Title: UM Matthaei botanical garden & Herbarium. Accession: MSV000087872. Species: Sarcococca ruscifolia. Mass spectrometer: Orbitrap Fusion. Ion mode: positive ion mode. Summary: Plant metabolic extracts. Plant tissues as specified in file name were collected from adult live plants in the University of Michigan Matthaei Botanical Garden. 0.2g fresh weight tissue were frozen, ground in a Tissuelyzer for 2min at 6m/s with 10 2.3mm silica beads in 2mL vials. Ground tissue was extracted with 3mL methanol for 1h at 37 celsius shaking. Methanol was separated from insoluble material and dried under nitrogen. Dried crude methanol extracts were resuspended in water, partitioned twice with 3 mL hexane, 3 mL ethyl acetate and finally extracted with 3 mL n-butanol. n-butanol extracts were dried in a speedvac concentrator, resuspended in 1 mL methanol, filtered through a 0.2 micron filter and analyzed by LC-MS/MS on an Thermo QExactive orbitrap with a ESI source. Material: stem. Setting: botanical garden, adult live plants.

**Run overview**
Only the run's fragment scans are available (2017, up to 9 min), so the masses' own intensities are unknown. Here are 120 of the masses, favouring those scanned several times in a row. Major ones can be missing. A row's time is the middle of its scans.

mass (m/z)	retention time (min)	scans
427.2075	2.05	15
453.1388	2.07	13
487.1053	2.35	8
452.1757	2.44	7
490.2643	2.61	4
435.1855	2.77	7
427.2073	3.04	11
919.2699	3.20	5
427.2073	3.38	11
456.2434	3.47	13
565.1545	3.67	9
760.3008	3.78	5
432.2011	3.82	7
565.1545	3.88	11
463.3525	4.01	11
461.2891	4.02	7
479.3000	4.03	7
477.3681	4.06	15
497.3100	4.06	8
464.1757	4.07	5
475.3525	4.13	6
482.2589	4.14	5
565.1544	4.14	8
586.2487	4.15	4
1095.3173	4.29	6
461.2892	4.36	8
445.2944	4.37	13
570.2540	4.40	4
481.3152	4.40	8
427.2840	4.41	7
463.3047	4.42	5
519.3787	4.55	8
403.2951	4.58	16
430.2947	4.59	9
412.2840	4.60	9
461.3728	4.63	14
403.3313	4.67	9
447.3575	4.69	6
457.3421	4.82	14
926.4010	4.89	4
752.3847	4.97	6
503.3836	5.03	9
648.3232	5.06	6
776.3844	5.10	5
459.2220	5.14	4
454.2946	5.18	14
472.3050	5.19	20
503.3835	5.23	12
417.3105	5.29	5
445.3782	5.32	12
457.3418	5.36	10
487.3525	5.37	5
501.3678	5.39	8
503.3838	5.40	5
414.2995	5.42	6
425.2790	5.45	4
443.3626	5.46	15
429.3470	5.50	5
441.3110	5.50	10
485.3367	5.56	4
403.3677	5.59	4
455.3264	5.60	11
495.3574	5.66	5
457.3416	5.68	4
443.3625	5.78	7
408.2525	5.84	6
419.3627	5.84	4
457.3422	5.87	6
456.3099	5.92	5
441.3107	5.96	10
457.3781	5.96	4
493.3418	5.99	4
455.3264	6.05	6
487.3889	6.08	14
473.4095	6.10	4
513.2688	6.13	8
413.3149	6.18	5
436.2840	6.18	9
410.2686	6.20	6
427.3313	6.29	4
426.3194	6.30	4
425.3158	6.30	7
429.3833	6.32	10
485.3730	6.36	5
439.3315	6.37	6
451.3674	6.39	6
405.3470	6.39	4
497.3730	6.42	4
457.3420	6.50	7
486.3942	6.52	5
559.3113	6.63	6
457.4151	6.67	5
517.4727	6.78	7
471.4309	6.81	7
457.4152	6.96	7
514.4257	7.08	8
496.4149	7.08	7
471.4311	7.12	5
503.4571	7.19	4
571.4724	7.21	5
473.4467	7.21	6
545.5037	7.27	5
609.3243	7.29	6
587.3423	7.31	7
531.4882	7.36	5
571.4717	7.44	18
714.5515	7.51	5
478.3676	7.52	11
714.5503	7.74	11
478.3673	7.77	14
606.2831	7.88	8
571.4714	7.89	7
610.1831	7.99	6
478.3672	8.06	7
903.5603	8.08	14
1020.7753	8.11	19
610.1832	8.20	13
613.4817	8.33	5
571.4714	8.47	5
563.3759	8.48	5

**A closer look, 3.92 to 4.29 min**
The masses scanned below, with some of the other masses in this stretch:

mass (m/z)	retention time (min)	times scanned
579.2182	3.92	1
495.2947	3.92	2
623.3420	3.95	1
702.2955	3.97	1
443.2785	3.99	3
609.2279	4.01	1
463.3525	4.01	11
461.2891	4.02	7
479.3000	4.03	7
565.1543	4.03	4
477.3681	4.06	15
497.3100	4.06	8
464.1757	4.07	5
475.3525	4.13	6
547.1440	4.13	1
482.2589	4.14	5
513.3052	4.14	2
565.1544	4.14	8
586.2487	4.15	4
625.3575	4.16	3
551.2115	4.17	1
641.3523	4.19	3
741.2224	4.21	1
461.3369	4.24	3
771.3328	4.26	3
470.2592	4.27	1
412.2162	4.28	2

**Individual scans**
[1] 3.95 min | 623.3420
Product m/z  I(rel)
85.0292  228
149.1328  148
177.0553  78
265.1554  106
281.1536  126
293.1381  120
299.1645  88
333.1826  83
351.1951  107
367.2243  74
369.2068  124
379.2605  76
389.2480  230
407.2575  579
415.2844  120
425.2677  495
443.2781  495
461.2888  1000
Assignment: Ion C33H51O11+, likely [M+H]+ of C33H50O11; structure open.
Fragment ions: m/z 85.0292 C4H5O2+; m/z 149.1328 C11H17+; m/z 177.0553 C10H9O3+; m/z 281.1536 C19H21O2+; m/z 293.1381 C16H21O5+; m/z 299.1645 C19H23O3+; m/z 369.2068 C23H29O4+; m/z 415.2844 C26H39O4+; m/z 425.2677 C27H37O4+; m/z 443.2781 C27H39O5+; m/z 461.2888 C27H41O6+

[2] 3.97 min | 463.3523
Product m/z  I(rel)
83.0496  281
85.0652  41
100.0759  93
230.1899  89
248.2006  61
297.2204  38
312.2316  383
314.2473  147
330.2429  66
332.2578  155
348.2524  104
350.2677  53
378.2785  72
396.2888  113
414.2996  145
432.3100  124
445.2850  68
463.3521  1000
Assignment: Neutral losses: CH5N to 432.3100. Tentative formulas, best first: C27H47N2O4+, score 0.58. The first would be C27H46N2O4 as [M+H]+. Under C27H47N2O4+: fragment formulas: 432.3100 C26H42NO4+, 414.2996 C26H40NO3+, 396.2888 C26H38NO2+, 378.2785 C26H36NO+, 348.2524 C21H34NO3+, 332.2578 C21H34NO2+, 330.2429 C21H32NO2+, 314.2473 C21H32NO+, 248.2006 C16H26NO+, 230.1899 C16H24N+, 100.0759 C5H10NO+, 85.0652 C5H9O+, 83.0496 C5H7O+. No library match.

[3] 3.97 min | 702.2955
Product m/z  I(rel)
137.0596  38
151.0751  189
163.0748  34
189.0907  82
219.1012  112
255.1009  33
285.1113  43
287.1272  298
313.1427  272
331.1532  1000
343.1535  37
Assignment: Ion C32H48NO16+, likely [M+NH4]+ of C32H44O16; structure open. Class: 2-arylbenzofuran flavonoids.
Fragment ions: m/z 151.0751 C9H11O2+; m/z 189.0907 C12H13O2+; m/z 219.1012 C13H15O3+; m/z 285.1113 C17H17O4+; m/z 287.1272 C17H19O4+; m/z 313.1427 C19H21O4+; m/z 331.1532 C19H23O5+

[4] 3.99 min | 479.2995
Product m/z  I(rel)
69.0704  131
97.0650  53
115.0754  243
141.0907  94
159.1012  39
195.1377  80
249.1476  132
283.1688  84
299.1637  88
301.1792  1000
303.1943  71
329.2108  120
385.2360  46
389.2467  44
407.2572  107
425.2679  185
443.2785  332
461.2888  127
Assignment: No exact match. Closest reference: a known compound, CC(CC(O)C(C)(O)C1CCC2(O)C3=CC(=O)C4CC(O)C(O)CC4(C)C3CCC12C)C(C)(O)CO ([M+H-H2O]+ 493.3160), shifted by -14.0157 (-CH2). 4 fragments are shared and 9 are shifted. Ion formula C27H43O7+. The formula is firmer than the structure.
Fragment ions: m/z 69.0704 C5H9+; m/z 115.0754 C6H11O2+; m/z 141.0907 C8H13O2+; m/z 159.1012 C8H15O3+; m/z 301.1792 C19H25O3+; m/z 329.2108 C21H29O3+; m/z 407.2572 C27H35O3+; m/z 425.2679 C27H37O4+ loss of 3 H2O; m/z 443.2785 C27H39O5+ loss of 2 H2O; m/z 461.2888 C27H41O6+ loss of H2O

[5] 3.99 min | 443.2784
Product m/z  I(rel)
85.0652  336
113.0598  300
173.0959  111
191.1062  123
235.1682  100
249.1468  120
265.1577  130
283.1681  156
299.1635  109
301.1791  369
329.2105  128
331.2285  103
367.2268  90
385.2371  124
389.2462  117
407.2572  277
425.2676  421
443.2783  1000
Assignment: Ion formula C27H39O5+; adduct and structure open. Class: Steroids and steroid derivatives.
Fragment ions: m/z 85.0652 C5H9O+; m/z 113.0598 C6H9O2+; m/z 173.0959 C12H13O+; m/z 191.1062 C12H15O2+; m/z 235.1682 C15H23O2+; m/z 265.1577 C19H21O+; m/z 283.1681 C19H23O2+; m/z 299.1635 C19H23O3+; m/z 301.1791 C19H25O3+; m/z 329.2105 C21H29O3+; m/z 367.2268 C24H31O3+ loss of C3H8O2; m/z 385.2371 C24H33O4+ loss of C3H6O; m/z 389.2462 C27H33O2+ loss of 3 H2O; m/z 407.2572 C27H35O3+ loss of 2 H2O; m/z 425.2676 C27H37O4+ loss of H2O; m/z 443.2783 C27H39O5+ precursor

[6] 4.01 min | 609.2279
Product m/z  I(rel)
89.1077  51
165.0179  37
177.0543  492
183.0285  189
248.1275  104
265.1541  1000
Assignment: Ion formula probably C28H37N2O13+. Another ion of the same compound would help confirm this.
Fragment ions: m/z 89.1077 C4H13N2+; m/z 177.0543 C10H9O3+; m/z 183.0285 C8H7O5+; m/z 248.1275 C14H18NO3+; m/z 265.1541 C14H21N2O3+

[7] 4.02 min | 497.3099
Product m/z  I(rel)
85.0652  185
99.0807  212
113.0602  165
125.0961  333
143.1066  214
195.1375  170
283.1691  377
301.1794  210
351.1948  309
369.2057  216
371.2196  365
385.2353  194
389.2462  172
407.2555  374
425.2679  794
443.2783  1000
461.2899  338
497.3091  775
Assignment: Ion C27H45O8+, likely [M+H]+ of C27H44O8; structure open. Class: Steroids and steroid derivatives.
Chance of each structure for C27H44O8 [M+H]+: Turkesterone, CC(C)(O)CCC(O)C(C)(O)C1CCC2(O)C3=CC(=O)C4CC(O)C(O)CC4(C)C3C(O)CC12C, p=10%; CC(C)(O)CCC(O)C(C)(O)C1CCC2(O)C3=CC(=O)C4(O)CC(O)C(O)CC4(C)C3CCC12C, p=6%; something else, p=84%
Fragment ions: m/z 85.0652 C5H9O+; m/z 99.0807 C6H11O+; m/z 113.0602 C6H9O2+; m/z 125.0961 C8H13O+; m/z 143.1066 C8H15O2+; m/z 195.1375 C12H19O2+; m/z 425.2679 C27H37O4+; m/z 443.2783 C27H39O5+ loss of 3 H2O; m/z 461.2899 C27H41O6+ loss of 2 H2O; m/z 497.3091 C27H45O8+ precursor

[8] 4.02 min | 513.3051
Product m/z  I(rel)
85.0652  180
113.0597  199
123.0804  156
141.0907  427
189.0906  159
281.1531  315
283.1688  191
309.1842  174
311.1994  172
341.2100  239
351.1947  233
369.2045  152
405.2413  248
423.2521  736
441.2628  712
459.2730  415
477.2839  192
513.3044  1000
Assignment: Ion C27H45O9+, likely [M+H]+ of C27H44O9; structure open.
Fragment ions: m/z 85.0652 C5H9O+; m/z 113.0597 C6H9O2+; m/z 123.0804 C8H11O+; m/z 141.0907 C8H13O2+; m/z 189.0906 C12H13O2+; m/z 281.1531 C19H21O2+; m/z 423.2521 C27H35O4+; m/z 441.2628 C27H37O5+; m/z 459.2730 C27H39O6+ loss of 3 H2O; m/z 477.2839 C27H41O7+ loss of 2 H2O; m/z 513.3044 C27H45O9+ precursor

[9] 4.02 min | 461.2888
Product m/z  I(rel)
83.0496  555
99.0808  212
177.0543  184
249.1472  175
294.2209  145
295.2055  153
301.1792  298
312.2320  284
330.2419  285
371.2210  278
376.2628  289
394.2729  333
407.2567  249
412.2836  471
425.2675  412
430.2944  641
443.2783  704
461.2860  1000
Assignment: Comes out with scan 7, and together they fit one molecule, C27H44O8, as [M+H]+ there and [M+H-2H2O]+ here. From this scan alone: Neutral losses: H2O to 443.2783, 2 H2O to 425.2675, 3 H2O to 407.2567. Fragments with one fitting formula: 99.0808 C6H11O+, 83.0496 C5H7O+. Formula: undetermined. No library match.

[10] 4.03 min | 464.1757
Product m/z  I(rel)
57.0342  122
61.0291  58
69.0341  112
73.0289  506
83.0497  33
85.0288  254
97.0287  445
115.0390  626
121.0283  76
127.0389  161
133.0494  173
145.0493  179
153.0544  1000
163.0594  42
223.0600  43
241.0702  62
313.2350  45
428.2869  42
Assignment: C19H26O12, seen as [M+NH4]+. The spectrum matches Gaultherin, COC(=O)c1ccccc1OC1OC(COC2OCC(O)C(O)C2O)C(O)C(O)C1O (MSI level 2). Isomers are not excluded.
Fragment ions: m/z 57.0342 C3H5O+; m/z 61.0291 C2H5O2+; m/z 69.0341 C4H5O+; m/z 73.0289 C3H5O2+; m/z 85.0288 C4H5O2+; m/z 97.0287 C5H5O2+; m/z 115.0390 C5H7O3+; m/z 121.0283 C7H5O2+; m/z 127.0389 C6H7O3+; m/z 133.0494 C5H9O4+; m/z 145.0493 C6H9O4+; m/z 153.0544 C8H9O3+; m/z 163.0594 C6H11O5+; m/z 223.0600 C11H11O5+; m/z 241.0702 C11H13O6+

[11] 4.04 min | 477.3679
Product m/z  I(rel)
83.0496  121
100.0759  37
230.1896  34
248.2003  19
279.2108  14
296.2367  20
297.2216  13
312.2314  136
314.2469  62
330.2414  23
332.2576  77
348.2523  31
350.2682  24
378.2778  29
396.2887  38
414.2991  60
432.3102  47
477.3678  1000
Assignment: Ion formula probably C28H49N2O4+. Class: Steroids and steroid derivatives.
Fragment ions: m/z 83.0496 C5H7O+; m/z 100.0759 C5H10NO+; m/z 230.1896 C16H24N+; m/z 248.2003 C16H26NO+; m/z 314.2469 C21H32NO+; m/z 332.2576 C21H34NO2+; m/z 348.2523 C21H34NO3+; m/z 350.2682 C21H36NO3+; m/z 396.2887 C26H38NO2+; m/z 414.2991 C26H40NO3+; m/z 432.3102 C26H42NO4+ loss of C2H7N; m/z 477.3678 C28H49N2O4+ precursor

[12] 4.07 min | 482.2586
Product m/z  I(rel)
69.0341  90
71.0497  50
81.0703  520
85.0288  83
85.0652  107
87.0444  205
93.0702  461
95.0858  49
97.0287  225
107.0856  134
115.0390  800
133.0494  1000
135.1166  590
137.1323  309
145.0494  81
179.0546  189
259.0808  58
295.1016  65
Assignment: Ion C21H40NO11+, likely [M+NH4]+ of C21H36O11; structure open.
Fragment ions: m/z 69.0341 C4H5O+; m/z 71.0497 C4H7O+; m/z 81.0703 C6H9+; m/z 85.0288 C4H5O2+; m/z 85.0652 C5H9O+; m/z 87.0444 C4H7O2+; m/z 93.0702 C7H9+; m/z 95.0858 C7H11+; m/z 97.0287 C5H5O2+; m/z 107.0856 C8H11+; m/z 115.0390 C5H7O3+; m/z 133.0494 C5H9O4+; m/z 135.1166 C10H15+; m/z 137.1323 C10H17+; m/z 145.0494 C6H9O4+; m/z 179.0546 C6H11O6+; m/z 259.0808 C11H15O7+; m/z 295.1016 C11H19O9+

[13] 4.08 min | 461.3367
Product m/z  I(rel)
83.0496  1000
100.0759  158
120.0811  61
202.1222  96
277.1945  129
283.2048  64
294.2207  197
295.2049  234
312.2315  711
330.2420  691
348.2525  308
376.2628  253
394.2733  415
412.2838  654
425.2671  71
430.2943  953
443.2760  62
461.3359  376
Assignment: Ion C27H45N2O4+, likely [M+H]+ of C27H44N2O4; structure open.
Fragment ions: m/z 83.0496 C5H7O+; m/z 100.0759 C5H10NO+; m/z 120.0811 C8H10N+; m/z 202.1222 C13H16NO+; m/z 283.2048 C20H27O+; m/z 312.2315 C21H30NO+; m/z 330.2420 C21H32NO2+; m/z 348.2525 C21H34NO3+; m/z 376.2628 C26H34NO+; m/z 394.2733 C26H36NO2+; m/z 412.2838 C26H38NO3+; m/z 430.2943 C26H40NO4+ loss of CH5N; m/z 461.3359 C27H45N2O4+ precursor

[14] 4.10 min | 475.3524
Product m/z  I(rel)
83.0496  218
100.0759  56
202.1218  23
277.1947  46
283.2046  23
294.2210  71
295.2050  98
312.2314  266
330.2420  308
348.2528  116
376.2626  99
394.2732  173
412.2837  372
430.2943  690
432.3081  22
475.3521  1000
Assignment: Ion formula C28H47N2O4+; adduct and structure open. Class: Steroids and steroid derivatives.
Fragment ions: m/z 83.0496 C5H7O+; m/z 100.0759 C5H10NO+; m/z 312.2314 C21H30NO+; m/z 330.2420 C21H32NO2+; m/z 348.2528 C21H34NO3+; m/z 376.2626 C26H34NO+; m/z 394.2732 C26H36NO2+; m/z 412.2837 C26H38NO3+; m/z 430.2943 C26H40NO4+ loss of C2H7N; m/z 475.3521 C28H47N2O4+ precursor

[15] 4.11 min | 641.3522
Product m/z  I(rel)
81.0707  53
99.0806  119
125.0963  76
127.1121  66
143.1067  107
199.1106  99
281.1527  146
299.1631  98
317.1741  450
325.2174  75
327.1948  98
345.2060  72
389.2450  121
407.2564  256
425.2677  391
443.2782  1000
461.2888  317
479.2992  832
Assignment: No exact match. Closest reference: a known compound, CC(C)(CCC(O)C(C)(O)C1CCC2(O)C3=CC(=O)C4CC(O)C(O)CC4(C)C3CCC12C)OC1OC(CO)C(O)C(O)C1O ([M+H-H2O]+ 625.3582), shifted by +15.9949 (+O). (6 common, 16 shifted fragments) That gives C33H53O12+. The link is tentative.
Fragment ions: m/z 81.0707 C6H9+; m/z 99.0806 C6H11O+; m/z 125.0963 C8H13O+; m/z 127.1121 C8H15O+; m/z 143.1067 C8H15O2+; m/z 281.1527 C19H21O2+; m/z 299.1631 C19H23O3+; m/z 317.1741 C19H25O4+; m/z 345.2060 C21H29O4+; m/z 443.2782 C27H39O5+; m/z 461.2888 C27H41O6+; m/z 479.2992 C27H43O7+

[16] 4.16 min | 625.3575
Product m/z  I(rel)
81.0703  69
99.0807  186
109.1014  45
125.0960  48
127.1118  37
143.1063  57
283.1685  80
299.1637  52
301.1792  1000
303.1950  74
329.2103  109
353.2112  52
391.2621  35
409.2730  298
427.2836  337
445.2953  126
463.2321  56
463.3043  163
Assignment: [M+H-H2O]+ of C33H54O12; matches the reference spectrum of CC(C)(CCC(O)C(C)(O)C1CCC2(O)C3=CC(=O)C4CC(O)C(O)CC4(C)C3CCC12C)OC1OC(CO)C(O)C(O)C1O. Isomers are not excluded.
Fragment ions: m/z 81.0703 C6H9+; m/z 99.0807 C6H11O+; m/z 125.0960 C8H13O+; m/z 127.1118 C8H15O+; m/z 143.1063 C8H15O2+; m/z 283.1685 C19H23O2+; m/z 299.1637 C19H23O3+; m/z 301.1792 C19H25O3+; m/z 303.1950 C19H27O3+; m/z 329.2103 C21H29O3+; m/z 427.2836 C27H39O4+; m/z 445.2953 C27H41O5+; m/z 463.3043 C27H43O6+

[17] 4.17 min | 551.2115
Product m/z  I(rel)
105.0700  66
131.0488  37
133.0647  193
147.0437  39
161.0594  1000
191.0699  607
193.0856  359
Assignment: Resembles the [M+H-H2O]+ spectrum of a known compound (COc1ccc(C(OC2OC(CO)C(O)C(O)C2O)C(CO)Oc2ccc(C=CCO)cc2OC)cc1O, m/z 521.2017); the precursor differs by +CH2O. (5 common, 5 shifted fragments) That gives C27H35O12+. The formula is firmer than the structure.
Fragment ions: m/z 105.0700 C8H9+; m/z 131.0488 C9H7O+; m/z 133.0647 C9H9O+; m/z 147.0437 C9H7O2+; m/z 161.0594 C10H9O2+; m/z 191.0699 C11H11O3+; m/z 193.0856 C11H13O3+

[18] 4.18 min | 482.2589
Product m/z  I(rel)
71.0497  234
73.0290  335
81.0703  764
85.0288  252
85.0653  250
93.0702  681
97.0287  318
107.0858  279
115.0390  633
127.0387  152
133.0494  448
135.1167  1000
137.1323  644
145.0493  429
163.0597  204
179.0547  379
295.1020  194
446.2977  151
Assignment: Ion C21H40NO11+, likely [M+NH4]+ of C21H36O11; structure open.
Fragment ions: m/z 71.0497 C4H7O+; m/z 73.0290 C3H5O2+; m/z 81.0703 C6H9+; m/z 85.0288 C4H5O2+; m/z 85.0653 C5H9O+; m/z 93.0702 C7H9+; m/z 97.0287 C5H5O2+; m/z 107.0858 C8H11+; m/z 115.0390 C5H7O3+; m/z 127.0387 C6H7O3+; m/z 133.0494 C5H9O4+; m/z 135.1167 C10H15+; m/z 137.1323 C10H17+; m/z 145.0493 C6H9O4+; m/z 163.0597 C6H11O5+; m/z 179.0547 C6H11O6+; m/z 295.1020 C11H19O9+

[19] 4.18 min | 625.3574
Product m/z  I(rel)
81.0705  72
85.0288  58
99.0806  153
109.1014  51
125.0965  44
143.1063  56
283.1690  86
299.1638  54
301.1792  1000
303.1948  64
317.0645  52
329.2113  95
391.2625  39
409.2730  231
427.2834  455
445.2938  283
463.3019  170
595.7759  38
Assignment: Level 2: C33H54O12 | [M+H-H2O]+ | CC(C)(CCC(O)C(C)(O)C1CCC2(O)C3=CC(=O)C4CC(O)C(O)CC4(C)C3CCC12C)OC1OC(CO)C(O)C(O)C1O Regioisomers cannot be ruled out by MS2.
Fragment ions: m/z 81.0705 C6H9+; m/z 99.0806 C6H11O+; m/z 125.0965 C8H13O+; m/z 143.1063 C8H15O2+; m/z 283.1690 C19H23O2+; m/z 299.1638 C19H23O3+; m/z 301.1792 C19H25O3+; m/z 303.1948 C19H27O3+; m/z 329.2113 C21H29O3+; m/z 427.2834 C27H39O4+; m/z 445.2938 C27H41O5+

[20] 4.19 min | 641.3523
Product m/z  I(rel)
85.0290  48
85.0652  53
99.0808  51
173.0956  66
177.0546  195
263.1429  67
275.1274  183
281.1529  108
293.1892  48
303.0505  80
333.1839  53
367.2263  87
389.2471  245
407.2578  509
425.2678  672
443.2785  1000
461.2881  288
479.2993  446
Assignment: Ion formula C33H53O12+; adduct and structure open. Class: Steroids and steroid derivatives.
Fragment ions: m/z 85.0290 C4H5O2+; m/z 85.0652 C5H9O+; m/z 99.0808 C6H11O+; m/z 173.0956 C12H13O+; m/z 177.0546 C10H9O3+; m/z 263.1429 C19H19O+; m/z 275.1274 C16H19O4+; m/z 281.1529 C19H21O2+; m/z 293.1892 C21H25O+; m/z 303.0505 C15H11O7+; m/z 333.1839 C23H25O2+; m/z 443.2785 C27H39O5+; m/z 479.2993 C27H43O7+

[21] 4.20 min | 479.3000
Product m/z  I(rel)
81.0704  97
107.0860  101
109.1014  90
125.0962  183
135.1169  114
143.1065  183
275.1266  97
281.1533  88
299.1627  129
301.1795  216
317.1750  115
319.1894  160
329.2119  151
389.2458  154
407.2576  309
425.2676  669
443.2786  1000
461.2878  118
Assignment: Appears at about the same time as scan 7, and the two masses fit one molecule, C27H44O8, as [M+H]+ there and [M+H-H2O]+ here. The ion is then C27H43O7+.
Fragment ions: m/z 81.0704 C6H9+; m/z 107.0860 C8H11+; m/z 109.1014 C8H13+; m/z 125.0962 C8H13O+; m/z 135.1169 C10H15+; m/z 143.1065 C8H15O2+; m/z 301.1795 C19H25O3+; m/z 317.1750 C19H25O4+; m/z 319.1894 C19H27O4+; m/z 329.2119 C21H29O3+; m/z 407.2576 C27H35O3+; m/z 425.2676 C27H37O4+ loss of 3 H2O; m/z 443.2786 C27H39O5+ loss of 2 H2O

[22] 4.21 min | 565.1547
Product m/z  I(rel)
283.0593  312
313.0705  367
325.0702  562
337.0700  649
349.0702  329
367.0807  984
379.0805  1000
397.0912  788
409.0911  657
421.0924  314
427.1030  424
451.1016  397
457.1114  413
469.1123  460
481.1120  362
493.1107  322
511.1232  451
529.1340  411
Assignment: Putatively Schaftoside (C26H28O14, [M+H]+): O=c1cc(-c2ccc(O)cc2)oc2c(C3OCC(O)C(O)C3O)c(O)c(C3OC(CO)C(O)C(O)C3O)c(O)c12 Could also be Isoschaftoside (O=c1cc(-c2ccc(O)cc2)oc2c(C3OC(CO)C(O)C(O)C3O)c(O)c(C3OCC(O)C(O)C3O)c(O)c12). (Flavonoids).
Fragment ions: m/z 325.0702 C18H13O6+; m/z 337.0700 C19H13O6+; m/z 367.0807 C20H15O7+; m/z 397.0912 C21H17O8+; m/z 421.0924 C23H17O8+; m/z 427.1030 C22H19O9+; m/z 451.1016 C24H19O9+; m/z 457.1114 C23H21O10+; m/z 469.1123 C24H21O10+; m/z 481.1120 C25H21O10+; m/z 511.1232 C26H23O11+ loss of 3 H2O; m/z 529.1340 C26H25O12+ loss of 2 H2O

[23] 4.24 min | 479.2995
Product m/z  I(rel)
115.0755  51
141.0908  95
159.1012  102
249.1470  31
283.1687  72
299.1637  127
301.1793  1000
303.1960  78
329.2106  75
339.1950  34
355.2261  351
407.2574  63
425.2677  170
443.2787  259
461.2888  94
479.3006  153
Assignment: This mass peaks at the same time as that of scan 7, and the two masses fit one molecule, C27H44O8, as [M+H]+ there and [M+H-H2O]+ here. The ion is then C27H43O7+.
Fragment ions: m/z 115.0755 C6H11O2+; m/z 141.0908 C8H13O2+; m/z 159.1012 C8H15O3+; m/z 301.1793 C19H25O3+; m/z 303.1960 C19H27O3+; m/z 329.2106 C21H29O3+; m/z 407.2574 C27H35O3+; m/z 425.2677 C27H37O4+ loss of 3 H2O; m/z 443.2787 C27H39O5+ loss of 2 H2O; m/z 461.2888 C27H41O6+ loss of H2O; m/z 479.3006 C27H43O7+ precursor

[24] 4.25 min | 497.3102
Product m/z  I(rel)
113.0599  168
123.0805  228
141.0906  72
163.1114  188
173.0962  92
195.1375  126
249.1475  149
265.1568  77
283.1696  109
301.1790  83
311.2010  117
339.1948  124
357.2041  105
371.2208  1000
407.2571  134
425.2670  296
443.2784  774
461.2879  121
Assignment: Ion formula C27H45O8+; adduct and structure open.

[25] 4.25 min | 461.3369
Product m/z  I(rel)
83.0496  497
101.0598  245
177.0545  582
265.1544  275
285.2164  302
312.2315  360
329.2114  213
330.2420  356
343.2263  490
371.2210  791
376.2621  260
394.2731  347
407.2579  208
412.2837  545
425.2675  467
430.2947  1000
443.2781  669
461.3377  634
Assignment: Ion C27H45N2O4+, likely [M+H]+ of C27H44N2O4; structure open. This scan alone may not settle the call.
Fragment ions: m/z 83.0496 C5H7O+; m/z 101.0598 C5H9O2+; m/z 177.0545 C10H9O3+; m/z 265.1544 C14H21N2O3+; m/z 285.2164 C15H29N2O3+; m/z 312.2315 C21H30NO+; m/z 329.2114 C21H29O3+; m/z 330.2420 C21H32NO2+; m/z 343.2263 C22H31O3+; m/z 394.2731 C26H36NO2+; m/z 412.2837 C26H38NO3+; m/z 430.2947 C26H40NO4+ loss of CH5N; m/z 461.3377 C27H45N2O4+ precursor

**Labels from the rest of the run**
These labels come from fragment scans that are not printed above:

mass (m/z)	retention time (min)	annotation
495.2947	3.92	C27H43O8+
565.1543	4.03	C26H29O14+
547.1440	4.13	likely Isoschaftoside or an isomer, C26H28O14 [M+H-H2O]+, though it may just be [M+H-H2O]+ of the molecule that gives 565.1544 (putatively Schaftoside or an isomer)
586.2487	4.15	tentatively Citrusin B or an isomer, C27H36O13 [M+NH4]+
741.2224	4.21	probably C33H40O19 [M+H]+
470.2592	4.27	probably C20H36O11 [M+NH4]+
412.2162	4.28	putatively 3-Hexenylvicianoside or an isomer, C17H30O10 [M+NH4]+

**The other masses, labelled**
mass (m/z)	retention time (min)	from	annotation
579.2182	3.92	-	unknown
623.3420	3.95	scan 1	probably C33H50O11 [M+H]+
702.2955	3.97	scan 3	probably C32H44O16 [M+NH4]+
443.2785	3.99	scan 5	C27H39O5+
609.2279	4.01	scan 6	tentatively C28H37N2O13+
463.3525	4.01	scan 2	unknown
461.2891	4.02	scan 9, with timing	probably [M+H-2H2O]+ of the molecule that gives 497.3100 (C27H44O8)
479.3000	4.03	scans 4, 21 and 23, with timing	probably [M+H-H2O]+ of the molecule that gives 497.3100 (C27H44O8)
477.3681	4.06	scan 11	tentatively C28H49N2O4+
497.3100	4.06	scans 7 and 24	probably C27H44O8 [M+H]+
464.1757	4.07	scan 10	putatively Gaultherin or an isomer, C19H26O12 [M+NH4]+
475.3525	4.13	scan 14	C28H47N2O4+
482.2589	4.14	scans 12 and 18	probably C21H36O11 [M+NH4]+
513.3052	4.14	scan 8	probably C27H44O9 [M+H]+
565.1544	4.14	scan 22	putatively Schaftoside or an isomer, C26H28O14 [M+H]+
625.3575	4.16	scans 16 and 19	putatively CC(C)(CCC(O)C(C)(O)C1CCC2(O)C3=CC(=O)C4CC(O)C(O)CC4(C)C3CCC12C)OC1OC(CO)C(O)C(O)C1O or an isomer, C33H54O12 [M+H-H2O]+
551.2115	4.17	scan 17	C27H35O12+
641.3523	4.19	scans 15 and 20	C33H53O12+
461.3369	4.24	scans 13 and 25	probably C27H44N2O4 [M+H]+
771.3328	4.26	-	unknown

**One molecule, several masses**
- At 4.06 min, 3 masses probably come from one molecule, C27H44O8: 497.3100 [M+H]+, 479.3000 [M+H-H2O]+ and 461.2891 [M+H-2H2O]+.